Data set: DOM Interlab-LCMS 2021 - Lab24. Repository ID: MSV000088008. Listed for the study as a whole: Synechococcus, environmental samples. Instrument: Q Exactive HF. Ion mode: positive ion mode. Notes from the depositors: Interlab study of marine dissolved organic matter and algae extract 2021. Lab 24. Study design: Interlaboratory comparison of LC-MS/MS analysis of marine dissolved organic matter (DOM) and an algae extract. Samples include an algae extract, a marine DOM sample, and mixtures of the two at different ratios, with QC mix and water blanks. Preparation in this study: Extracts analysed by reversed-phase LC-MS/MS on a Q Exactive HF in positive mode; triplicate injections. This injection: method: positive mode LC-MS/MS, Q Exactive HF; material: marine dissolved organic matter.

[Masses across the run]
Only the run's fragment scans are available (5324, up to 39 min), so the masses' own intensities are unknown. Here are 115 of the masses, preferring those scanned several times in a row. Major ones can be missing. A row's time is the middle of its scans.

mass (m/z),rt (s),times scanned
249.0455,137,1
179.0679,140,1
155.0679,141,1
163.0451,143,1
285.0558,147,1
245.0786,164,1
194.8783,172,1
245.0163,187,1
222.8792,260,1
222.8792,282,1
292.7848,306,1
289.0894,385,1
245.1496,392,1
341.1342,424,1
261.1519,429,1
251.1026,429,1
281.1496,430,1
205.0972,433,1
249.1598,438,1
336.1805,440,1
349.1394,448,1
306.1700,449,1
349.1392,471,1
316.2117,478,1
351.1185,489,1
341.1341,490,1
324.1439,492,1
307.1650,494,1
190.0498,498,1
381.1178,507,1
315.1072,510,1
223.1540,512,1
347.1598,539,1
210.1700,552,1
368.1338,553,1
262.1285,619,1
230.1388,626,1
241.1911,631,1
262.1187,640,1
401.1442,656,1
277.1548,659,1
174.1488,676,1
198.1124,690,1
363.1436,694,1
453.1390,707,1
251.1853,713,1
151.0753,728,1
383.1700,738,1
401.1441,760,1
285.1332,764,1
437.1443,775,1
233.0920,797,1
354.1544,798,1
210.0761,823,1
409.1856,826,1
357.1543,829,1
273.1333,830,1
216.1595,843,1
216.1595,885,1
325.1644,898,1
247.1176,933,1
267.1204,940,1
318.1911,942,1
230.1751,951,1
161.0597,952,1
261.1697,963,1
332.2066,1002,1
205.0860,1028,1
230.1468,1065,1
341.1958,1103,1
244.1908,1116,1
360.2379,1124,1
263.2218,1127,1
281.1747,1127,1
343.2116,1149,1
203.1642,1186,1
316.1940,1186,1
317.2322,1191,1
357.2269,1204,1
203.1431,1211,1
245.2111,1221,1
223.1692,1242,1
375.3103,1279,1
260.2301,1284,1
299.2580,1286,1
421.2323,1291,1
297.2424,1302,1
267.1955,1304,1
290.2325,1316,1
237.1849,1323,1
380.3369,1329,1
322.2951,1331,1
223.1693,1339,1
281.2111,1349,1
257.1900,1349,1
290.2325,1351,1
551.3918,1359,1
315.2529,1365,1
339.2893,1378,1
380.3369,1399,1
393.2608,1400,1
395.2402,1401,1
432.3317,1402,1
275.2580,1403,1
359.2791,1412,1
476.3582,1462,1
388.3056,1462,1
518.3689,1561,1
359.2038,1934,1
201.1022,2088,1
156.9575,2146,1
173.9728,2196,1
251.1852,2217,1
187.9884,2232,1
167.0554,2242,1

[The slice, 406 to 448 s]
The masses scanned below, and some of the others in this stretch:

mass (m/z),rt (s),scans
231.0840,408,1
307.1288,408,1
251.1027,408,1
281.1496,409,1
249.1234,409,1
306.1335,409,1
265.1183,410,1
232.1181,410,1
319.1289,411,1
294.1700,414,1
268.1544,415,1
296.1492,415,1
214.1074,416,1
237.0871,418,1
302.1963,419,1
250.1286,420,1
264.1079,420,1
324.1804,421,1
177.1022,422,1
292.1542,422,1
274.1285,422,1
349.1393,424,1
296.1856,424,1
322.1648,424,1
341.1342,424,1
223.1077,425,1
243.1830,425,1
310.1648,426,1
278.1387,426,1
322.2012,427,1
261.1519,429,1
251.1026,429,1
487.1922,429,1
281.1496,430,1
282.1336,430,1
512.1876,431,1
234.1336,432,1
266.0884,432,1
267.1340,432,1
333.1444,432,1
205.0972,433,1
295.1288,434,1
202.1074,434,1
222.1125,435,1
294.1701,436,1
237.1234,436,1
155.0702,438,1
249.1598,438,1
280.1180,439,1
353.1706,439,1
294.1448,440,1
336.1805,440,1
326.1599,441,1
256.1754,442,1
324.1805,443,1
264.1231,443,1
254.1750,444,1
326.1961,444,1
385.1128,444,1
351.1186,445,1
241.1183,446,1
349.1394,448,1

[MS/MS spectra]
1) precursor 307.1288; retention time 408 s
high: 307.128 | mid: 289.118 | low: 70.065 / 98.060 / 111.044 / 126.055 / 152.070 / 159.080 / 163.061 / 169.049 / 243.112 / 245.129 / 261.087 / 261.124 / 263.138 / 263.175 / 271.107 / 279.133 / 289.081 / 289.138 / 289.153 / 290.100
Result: Composition C15H19N2O5+; not identified further. Confidence 0.94.
Fragment ions: 307.128: precursor; 289.118: C15H17N2O4+ (H2O lost); 279.133: C14H19N2O4+ (CO lost); 271.107: C15H15N2O3+ (2 H2O lost); 263.138: C14H19N2O3+ (CO2 lost); 261.124: C14H17N2O3+ (CH2O2 lost); 261.087: C13H13N2O4+ (C2H6O lost); 245.129: C14H17N2O2+ (CH2O3 lost); 243.112: C14H15N2O2+ (CH2O2 + H2O lost); 169.049: C8H9O4+; 163.061: C6H11O5+; 159.080: C11H11O+; 152.070: C8H10NO2+; 126.055: C6H8NO2+; 111.044: C6H7O2+; 98.060: C5H8NO+; 70.065: C4H8N+

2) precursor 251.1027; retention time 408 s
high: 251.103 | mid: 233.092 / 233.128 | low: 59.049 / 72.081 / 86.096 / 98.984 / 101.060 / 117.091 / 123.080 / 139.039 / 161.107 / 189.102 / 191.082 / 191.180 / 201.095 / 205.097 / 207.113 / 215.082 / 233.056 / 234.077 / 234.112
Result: Composition C12H15N2O4+; not identified further. Confidence 1.00.
Fragment ions: 251.103: precursor; 234.077: C12H12NO4+ (NH3 lost); 233.092: C12H13N2O3+ (H2O lost); 215.082: C12H11N2O2+ (2 H2O lost); 207.113: C11H15N2O2+ (CO2 lost); 205.097: C11H13N2O2+ (CH2O2 lost); 191.082: C10H11N2O2+ (C2H4O2 lost); 189.102: C11H13N2O+ (CH2O3 lost); 161.107: C10H13N2+ (C2H2O4 lost); 139.039: C7H7O3+; 123.080: C8H11O+; 101.060: C5H9O2+; 72.081: C4H10N+; 59.049: C3H7O+

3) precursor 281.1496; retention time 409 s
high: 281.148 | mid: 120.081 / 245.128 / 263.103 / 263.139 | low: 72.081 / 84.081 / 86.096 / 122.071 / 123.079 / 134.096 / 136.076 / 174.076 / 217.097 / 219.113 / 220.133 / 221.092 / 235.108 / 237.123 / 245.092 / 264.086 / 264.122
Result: Composition C14H21N2O4+; not identified further. Confidence 0.95.
Fragment ions: 281.148: precursor; 263.139: C14H19N2O3+ (H2O lost); 245.128: C14H17N2O2+ (2 H2O lost); 237.123: C12H17N2O3+ (C2H4O lost); 235.108: C12H15N2O3+ (C2H6O lost); 221.092: C11H13N2O3+ (C3H8O lost); 220.133: C13H18NO2+ (CH3NO2 lost); 219.113: C12H15N2O2+ (C2H6O2 lost); 217.097: C12H13N2O2+; 174.076: C7H12NO4+; 136.076: C8H10NO+; 134.096: C9H12N+; 120.081: C8H10N+; 86.096: C5H12N+; 84.081: C5H10N+; 72.081: C4H10N+

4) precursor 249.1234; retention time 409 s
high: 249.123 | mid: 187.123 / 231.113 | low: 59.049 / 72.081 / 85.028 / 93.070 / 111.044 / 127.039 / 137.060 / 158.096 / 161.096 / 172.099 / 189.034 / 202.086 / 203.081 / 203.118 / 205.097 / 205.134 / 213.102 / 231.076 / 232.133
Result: C13H17N2O3+; most likely C13H16N2O3 as [M+H]+. No structure assigned. Confidence 0.83.
Fragment ions: 249.123: precursor; 231.113: C13H15N2O2+ (H2O lost); 213.102: C13H13N2O+ (2 H2O lost); 205.134: C12H17N2O+ (CO2 lost); 205.097: C11H13N2O2+ (C2H4O lost); 203.118: C12H15N2O+ (CH2O2 lost); 203.081: C11H11N2O2+ (C2H6O lost); 202.086: C12H12NO2+ (CH5NO lost); 187.123: C12H15N2+ (CH2O3 lost); 161.096: C11H13O+ (C2H4N2O2 lost); 158.096: C11H12N+ (C2H5NO3 lost); 137.060: C8H9O2+; 127.039: C6H7O3+; 111.044: C6H7O2+; 93.070: C7H9+; 85.028: C4H5O2+; 72.081: C4H10N+; 59.049: C3H7O+

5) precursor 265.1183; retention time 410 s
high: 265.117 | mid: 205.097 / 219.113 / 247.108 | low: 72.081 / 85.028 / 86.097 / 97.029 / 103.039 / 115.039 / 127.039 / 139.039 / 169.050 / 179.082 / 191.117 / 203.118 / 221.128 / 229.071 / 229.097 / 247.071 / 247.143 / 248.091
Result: Composition C13H17N2O4+; not identified further. Confidence 0.99.
Fragment ions: 265.117: precursor; 248.091: C13H14NO4+ (NH3 lost); 247.108: C13H15N2O3+ (H2O lost); 229.097: C13H13N2O2+ (2 H2O lost); 221.128: C12H17N2O2+ (CO2 lost); 219.113: C12H15N2O2+ (CH2O2 lost); 205.097: C11H13N2O2+ (C2H4O2 lost); 203.118: C12H15N2O+ (CH2O3 lost); 191.117: C11H15N2O+ (C2H2O3 lost); 179.082: C9H11N2O2+ (C4H6O2 lost); 169.050: C8H9O4+ (C5H8N2 lost); 139.039: C7H7O3+; 127.039: C6H7O3+; 115.039: C5H7O3+; 103.039: C4H7O3+; 97.029: C5H5O2+; 86.097: C5H12N+; 85.028: C4H5O2+; 72.081: C4H10N+

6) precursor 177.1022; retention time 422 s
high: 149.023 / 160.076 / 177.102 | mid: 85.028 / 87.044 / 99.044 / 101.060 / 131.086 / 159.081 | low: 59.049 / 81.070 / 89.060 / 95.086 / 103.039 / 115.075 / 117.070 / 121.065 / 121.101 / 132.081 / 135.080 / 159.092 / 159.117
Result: C10H13N2O+; most likely C10H12N2O as [M+H]+. No structure assigned.

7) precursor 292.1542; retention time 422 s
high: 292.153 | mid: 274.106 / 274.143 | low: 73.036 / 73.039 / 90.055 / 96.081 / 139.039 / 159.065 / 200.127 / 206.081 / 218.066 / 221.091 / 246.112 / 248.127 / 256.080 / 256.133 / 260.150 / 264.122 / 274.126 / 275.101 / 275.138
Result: Composition C16H22NO4+; not identified further.

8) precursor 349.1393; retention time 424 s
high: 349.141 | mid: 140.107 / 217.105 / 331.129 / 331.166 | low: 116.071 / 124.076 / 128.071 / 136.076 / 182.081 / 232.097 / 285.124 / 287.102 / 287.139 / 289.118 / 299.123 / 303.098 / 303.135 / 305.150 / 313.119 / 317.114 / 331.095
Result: C17H21N2O6+; most likely C17H20N2O6 as [M+H]+. No structure assigned. Confidence 0.85.
Fragment ions: 349.141: precursor; 331.129: C17H19N2O5+ (H2O lost); 317.114: C16H17N2O5+ (CH4O lost); 313.119: C17H17N2O4+ (2 H2O lost); 305.150: C16H21N2O4+ (CO2 lost); 303.135: C16H19N2O4+ (CH2O2 lost); 303.098: C15H15N2O5+ (C2H6O lost); 289.118: C15H17N2O4+ (C2H4O2 lost); 287.139: C16H19N2O3+ (CH2O3 lost); 287.102: C15H15N2O4+ (C2H6O2 lost); 285.124: C16H17N2O3+ (CH2O2 + H2O lost); 232.097: C13H14NO3+; 182.081: C9H12NO3+; 140.107: C8H14NO+; 136.076: C8H10NO+; 128.071: C6H10NO2+; 124.076: C7H10NO+; 116.071: C5H10NO2+

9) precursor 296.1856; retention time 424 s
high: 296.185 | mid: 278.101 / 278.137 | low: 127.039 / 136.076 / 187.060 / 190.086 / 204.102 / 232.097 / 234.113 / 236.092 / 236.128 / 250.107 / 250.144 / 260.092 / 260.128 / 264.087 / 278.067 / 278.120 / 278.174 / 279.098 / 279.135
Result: Tentative composition C16H26NO4+. This ion alone may not settle the call.

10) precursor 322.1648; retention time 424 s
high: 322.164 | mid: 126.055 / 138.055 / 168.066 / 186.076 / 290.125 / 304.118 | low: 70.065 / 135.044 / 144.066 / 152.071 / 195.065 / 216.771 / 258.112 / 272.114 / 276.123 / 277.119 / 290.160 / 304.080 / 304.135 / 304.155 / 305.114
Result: Tentative composition C17H24NO5+. Confidence 0.82.
Fragment ions: 322.164: precursor; 304.155: C17H22NO4+ (H2O lost); 276.123: C15H18NO4+ (C2H6O lost); 258.112: C15H16NO3+; 195.065: C10H11O4+; 186.076: C8H12NO4+; 168.066: C8H10NO3+; 152.071: C8H10NO2+; 144.066: C6H10NO3+; 138.055: C7H8NO2+; 135.044: C8H7O2+; 126.055: C6H8NO2+; 70.065: C4H8N+

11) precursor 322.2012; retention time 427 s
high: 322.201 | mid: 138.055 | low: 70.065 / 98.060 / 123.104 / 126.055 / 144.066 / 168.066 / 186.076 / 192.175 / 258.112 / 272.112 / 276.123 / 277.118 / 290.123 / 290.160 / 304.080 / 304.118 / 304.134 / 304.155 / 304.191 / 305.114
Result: Tentative composition C18H28NO4+. Confidence 0.52.
Fragment ions: 322.201: precursor; 304.191: C18H26NO3+ (H2O lost); 192.175: C13H22N+; 186.076: C8H12NO4+; 168.066: C8H10NO3+; 144.066: C6H10NO3+; 138.055: C7H8NO2+; 126.055: C6H8NO2+; 98.060: C5H8NO+; 70.065: C4H8N+

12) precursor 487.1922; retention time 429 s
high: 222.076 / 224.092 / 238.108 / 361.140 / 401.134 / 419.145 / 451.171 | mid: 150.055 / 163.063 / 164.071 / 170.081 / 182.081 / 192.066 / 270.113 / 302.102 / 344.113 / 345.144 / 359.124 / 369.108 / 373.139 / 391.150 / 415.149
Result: Precursor loses 2 H2O to 451.171. Candidate ion formulas, none certain: C21H31N2O11+, score 0.78. If C21H31N2O11+: assigned ions: 451.171 C21H27N2O9+, 419.145 C20H23N2O8+, 401.134 C20H21N2O7+, 391.150 C19H23N2O7+, 373.139 C19H21N2O6+, 369.108 C19H17N2O6+, 361.140 C18H21N2O6+, 359.124 C18H19N2O6+, 345.144 C18H21N2O5+, 344.113 C18H18NO6+, 238.108 C12H16NO4+, 224.092 C11H14NO4+, 222.076 C11H12NO4+, 192.066 C10H10NO3+, 182.081 C9H12NO3+, 170.081 C8H12NO3+, 164.071 C9H10NO2+, 150.055 C8H8NO2+.

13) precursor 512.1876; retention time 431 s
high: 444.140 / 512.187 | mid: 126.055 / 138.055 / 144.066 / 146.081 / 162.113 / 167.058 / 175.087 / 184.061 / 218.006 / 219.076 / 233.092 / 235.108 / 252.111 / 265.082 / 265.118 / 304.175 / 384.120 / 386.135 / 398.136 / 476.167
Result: Reads as calcium adduct ion (CaC18H36N2O12+). Confidence 0.55.

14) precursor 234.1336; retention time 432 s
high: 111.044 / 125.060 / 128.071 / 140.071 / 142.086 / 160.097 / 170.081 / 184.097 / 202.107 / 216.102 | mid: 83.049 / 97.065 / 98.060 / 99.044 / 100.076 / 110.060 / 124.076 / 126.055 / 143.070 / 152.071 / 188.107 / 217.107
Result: Tentatively N-(4-hydroxy-2,5-dimethoxy-6-methyloxan-3-yl)acetamide, COC1OC(C)C(OC)C(O)C1NC(C)=O or a related isomer (C10H19NO5, [M+H]+). Confidence 0.50.
Fragment ions: 217.107: C10H17O5+ (NH3 lost); 202.107: C9H16NO4+ (CH4O lost); 184.097: C9H14NO3+; 170.081: C8H12NO3+; 160.097: C7H14NO3+ (C3H6O2 lost); 152.071: C8H10NO2+; 143.070: C7H11O3+ (C3H9NO2 lost); 142.086: C7H12NO2+ (C3H8O3 lost); 140.071: C7H10NO2+; 128.071: C6H10NO2+; 126.055: C6H8NO2+; 125.060: C7H9O2+; 124.076: C7H10NO+; 111.044: C6H7O2+; 110.060: C6H8NO+; 100.076: C5H10NO+; 99.044: C5H7O2+; 98.060: C5H8NO+; 97.065: C6H9O+; 83.049: C5H7O+

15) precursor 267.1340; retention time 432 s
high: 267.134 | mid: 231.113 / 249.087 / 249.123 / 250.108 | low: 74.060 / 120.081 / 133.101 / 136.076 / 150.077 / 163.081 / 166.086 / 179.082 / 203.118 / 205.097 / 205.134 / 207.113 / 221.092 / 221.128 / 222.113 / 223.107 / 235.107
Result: C13H19N2O4+; most likely C13H18N2O4 as [M+H]+. No structure assigned. Confidence 0.72.
Fragment ions: 267.134: precursor; 250.108: C13H16NO4+ (NH3 lost); 249.123: C13H17N2O3+ (H2O lost); 235.107: C12H15N2O3+ (CH4O lost); 231.113: C13H15N2O2+ (2 H2O lost); 223.107: C11H15N2O3+ (C2H4O lost); 222.113: C12H16NO3+ (CH3NO lost); 221.128: C12H17N2O2+ (CH2O2 lost); 221.092: C11H13N2O3+ (C2H6O lost); 207.113: C11H15N2O2+ (C2H4O2 lost); 205.134: C12H17N2O+ (CH2O3 lost); 205.097: C11H13N2O2+ (C2H6O2 lost); 203.118: C12H15N2O+ (CH2O2 + H2O lost); 179.082: C9H11N2O2+ (C4H8O2 lost); 166.086: C9H12NO2+; 136.076: C8H10NO+; 133.101: C10H13+; 120.081: C8H10N+; 74.060: C3H8NO+

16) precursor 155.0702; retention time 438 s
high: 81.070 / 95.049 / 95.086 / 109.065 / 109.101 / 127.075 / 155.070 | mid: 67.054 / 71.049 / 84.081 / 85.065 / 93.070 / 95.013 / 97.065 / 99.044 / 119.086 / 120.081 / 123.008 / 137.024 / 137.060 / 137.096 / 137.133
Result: Precursor loses CO to 127.075, CH2O2 to 109.065, C2H4O2 to 95.049, C2H2O3 to 81.070. Small ions: 137.060 C8H9O2+, 127.075 C7H11O2+, 120.081 C8H10N+, 109.065 C7H9O+, 99.044 C5H7O2+, 97.065 C6H9O+, 95.086 C7H11+, 95.049 C6H7O+, 95.013 C5H3O2+, 93.070 C7H9+, 85.065 C5H9O+, 81.070 C6H9+, 71.049 C4H7O+, 67.054 C5H7+.

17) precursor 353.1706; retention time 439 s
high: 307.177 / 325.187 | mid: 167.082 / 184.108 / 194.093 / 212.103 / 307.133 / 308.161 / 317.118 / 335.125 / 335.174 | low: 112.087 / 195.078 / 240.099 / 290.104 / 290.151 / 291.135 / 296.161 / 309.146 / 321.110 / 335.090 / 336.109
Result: Tentative composition C17H25N2O6+. The call may need more than this one scan.

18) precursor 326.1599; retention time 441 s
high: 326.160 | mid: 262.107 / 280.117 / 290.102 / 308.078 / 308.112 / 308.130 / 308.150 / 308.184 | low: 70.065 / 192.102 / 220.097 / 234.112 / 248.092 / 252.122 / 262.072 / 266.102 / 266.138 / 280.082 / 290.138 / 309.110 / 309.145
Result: Tentative composition C16H24NO6+.

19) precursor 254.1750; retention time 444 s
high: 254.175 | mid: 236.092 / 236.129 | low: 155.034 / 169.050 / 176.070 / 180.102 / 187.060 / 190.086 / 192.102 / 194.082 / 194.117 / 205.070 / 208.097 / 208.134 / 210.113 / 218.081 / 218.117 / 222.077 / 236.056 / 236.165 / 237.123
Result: Tentative composition C14H24NO3+. The call may need more than this one scan.

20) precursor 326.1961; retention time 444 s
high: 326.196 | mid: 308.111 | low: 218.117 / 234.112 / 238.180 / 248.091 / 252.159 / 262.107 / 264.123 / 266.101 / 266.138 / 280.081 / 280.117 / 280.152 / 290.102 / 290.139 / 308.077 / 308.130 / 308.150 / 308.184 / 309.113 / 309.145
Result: Not annotated.

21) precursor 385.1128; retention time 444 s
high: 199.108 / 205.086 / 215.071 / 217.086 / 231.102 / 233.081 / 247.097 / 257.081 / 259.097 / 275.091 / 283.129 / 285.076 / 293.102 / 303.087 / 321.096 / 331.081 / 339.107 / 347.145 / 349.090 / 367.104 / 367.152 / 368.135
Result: Reads as calcium adduct ion (CaC15H25N2O5S+). Confidence 0.70.

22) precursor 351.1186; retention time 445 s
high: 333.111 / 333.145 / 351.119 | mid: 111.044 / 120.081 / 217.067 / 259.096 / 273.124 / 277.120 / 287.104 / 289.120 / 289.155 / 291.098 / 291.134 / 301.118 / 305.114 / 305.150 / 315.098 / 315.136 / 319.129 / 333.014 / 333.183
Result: Tentative composition C16H19N2O7+. This ion alone may not settle the call.

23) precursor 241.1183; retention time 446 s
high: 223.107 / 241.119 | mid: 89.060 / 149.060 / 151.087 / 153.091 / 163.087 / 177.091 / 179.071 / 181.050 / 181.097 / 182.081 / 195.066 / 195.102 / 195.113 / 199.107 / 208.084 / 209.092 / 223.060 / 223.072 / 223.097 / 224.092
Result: C11H17N2O4+; most likely C11H16N2O4 as [M+H]+. No structure assigned. Confidence 0.85.
Fragment ions: 241.119: precursor; 224.092: C11H14NO4+ (NH3 lost); 223.107: C11H15N2O3+ (H2O lost); 209.092: C10H13N2O3+ (CH4O lost); 208.084: C10H12N2O3+•; 199.107: C9H15N2O3+ (C2H2O lost); 195.113: C10H15N2O2+ (CH2O2 lost); 195.066: C10H11O4+ (CH6N2 lost); 182.081: C9H12NO3+ (C2H5NO lost); 181.097: C9H13N2O2+ (C2H4O2 lost); 181.050: C9H9O4+ (C2H8N2 lost); 179.071: C10H11O3+ (CH6N2O lost); 163.087: C9H11N2O+ (C2H6O3 lost); 153.091: C9H13O2+ (C2H4N2O2 lost); 151.087: C8H11N2O+ (C3H6O3 lost); 149.060: C9H9O2+ (C2H8N2O2 lost); 89.060: C4H9O2+

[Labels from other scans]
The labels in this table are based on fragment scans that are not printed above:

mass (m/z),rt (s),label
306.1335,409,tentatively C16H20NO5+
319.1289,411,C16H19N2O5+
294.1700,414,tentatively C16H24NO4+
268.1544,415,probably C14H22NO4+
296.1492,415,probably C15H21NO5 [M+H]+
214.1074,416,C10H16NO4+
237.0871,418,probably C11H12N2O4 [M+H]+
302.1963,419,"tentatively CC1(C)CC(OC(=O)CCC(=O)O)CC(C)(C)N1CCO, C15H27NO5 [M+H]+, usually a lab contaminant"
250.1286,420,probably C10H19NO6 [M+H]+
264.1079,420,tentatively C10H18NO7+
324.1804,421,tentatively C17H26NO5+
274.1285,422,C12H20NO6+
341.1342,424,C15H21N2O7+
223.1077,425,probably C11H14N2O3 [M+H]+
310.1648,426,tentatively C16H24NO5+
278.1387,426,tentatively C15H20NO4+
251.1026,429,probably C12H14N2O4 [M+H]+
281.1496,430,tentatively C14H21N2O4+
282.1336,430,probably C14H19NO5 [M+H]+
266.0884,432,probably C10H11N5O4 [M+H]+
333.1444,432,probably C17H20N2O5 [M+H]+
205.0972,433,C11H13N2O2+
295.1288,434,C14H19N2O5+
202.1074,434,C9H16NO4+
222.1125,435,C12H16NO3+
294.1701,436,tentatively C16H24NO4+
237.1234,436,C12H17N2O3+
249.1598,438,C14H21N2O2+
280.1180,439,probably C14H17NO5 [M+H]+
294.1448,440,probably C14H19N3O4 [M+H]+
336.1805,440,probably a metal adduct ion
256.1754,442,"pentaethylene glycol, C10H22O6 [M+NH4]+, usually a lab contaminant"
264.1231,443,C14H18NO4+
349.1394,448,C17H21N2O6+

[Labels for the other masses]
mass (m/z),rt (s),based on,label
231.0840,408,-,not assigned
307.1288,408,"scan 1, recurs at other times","C15H19N2O5+ (perhaps background, or a peak's tail)"
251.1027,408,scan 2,C12H15N2O4+
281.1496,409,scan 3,C14H21N2O4+
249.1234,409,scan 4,probably C13H16N2O3 [M+H]+
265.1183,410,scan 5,C13H17N2O4+
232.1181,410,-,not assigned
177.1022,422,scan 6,probably C10H12N2O [M+H]+
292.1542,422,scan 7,probably C16H22NO4+
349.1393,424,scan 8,probably C17H20N2O6 [M+H]+
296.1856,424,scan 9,tentatively C16H26NO4+
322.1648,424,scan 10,tentatively C17H24NO5+
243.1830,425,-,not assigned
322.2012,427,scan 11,tentatively C18H28NO4+
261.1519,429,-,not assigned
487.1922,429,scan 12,not assigned
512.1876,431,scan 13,probably a calcium adduct ion
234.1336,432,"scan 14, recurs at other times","tentatively N-(4-hydroxy-2,5-dimethoxy-6-methyloxan-3-yl)acetamide or an isomer, C10H19NO5 [M+H]+ (perhaps background, or a peak's tail)"
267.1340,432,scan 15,probably C13H18N2O4 [M+H]+
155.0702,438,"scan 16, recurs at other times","not assigned (perhaps background, or a peak's tail)"
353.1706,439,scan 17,tentatively C17H25N2O6+
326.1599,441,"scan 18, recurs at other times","tentatively C16H24NO6+ (perhaps background, or a peak's tail)"
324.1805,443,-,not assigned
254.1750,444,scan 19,tentatively C14H24NO3+
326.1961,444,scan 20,not assigned
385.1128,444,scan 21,probably a calcium adduct ion
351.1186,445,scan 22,tentatively C16H19N2O7+
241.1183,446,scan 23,probably C11H16N2O4 [M+H]+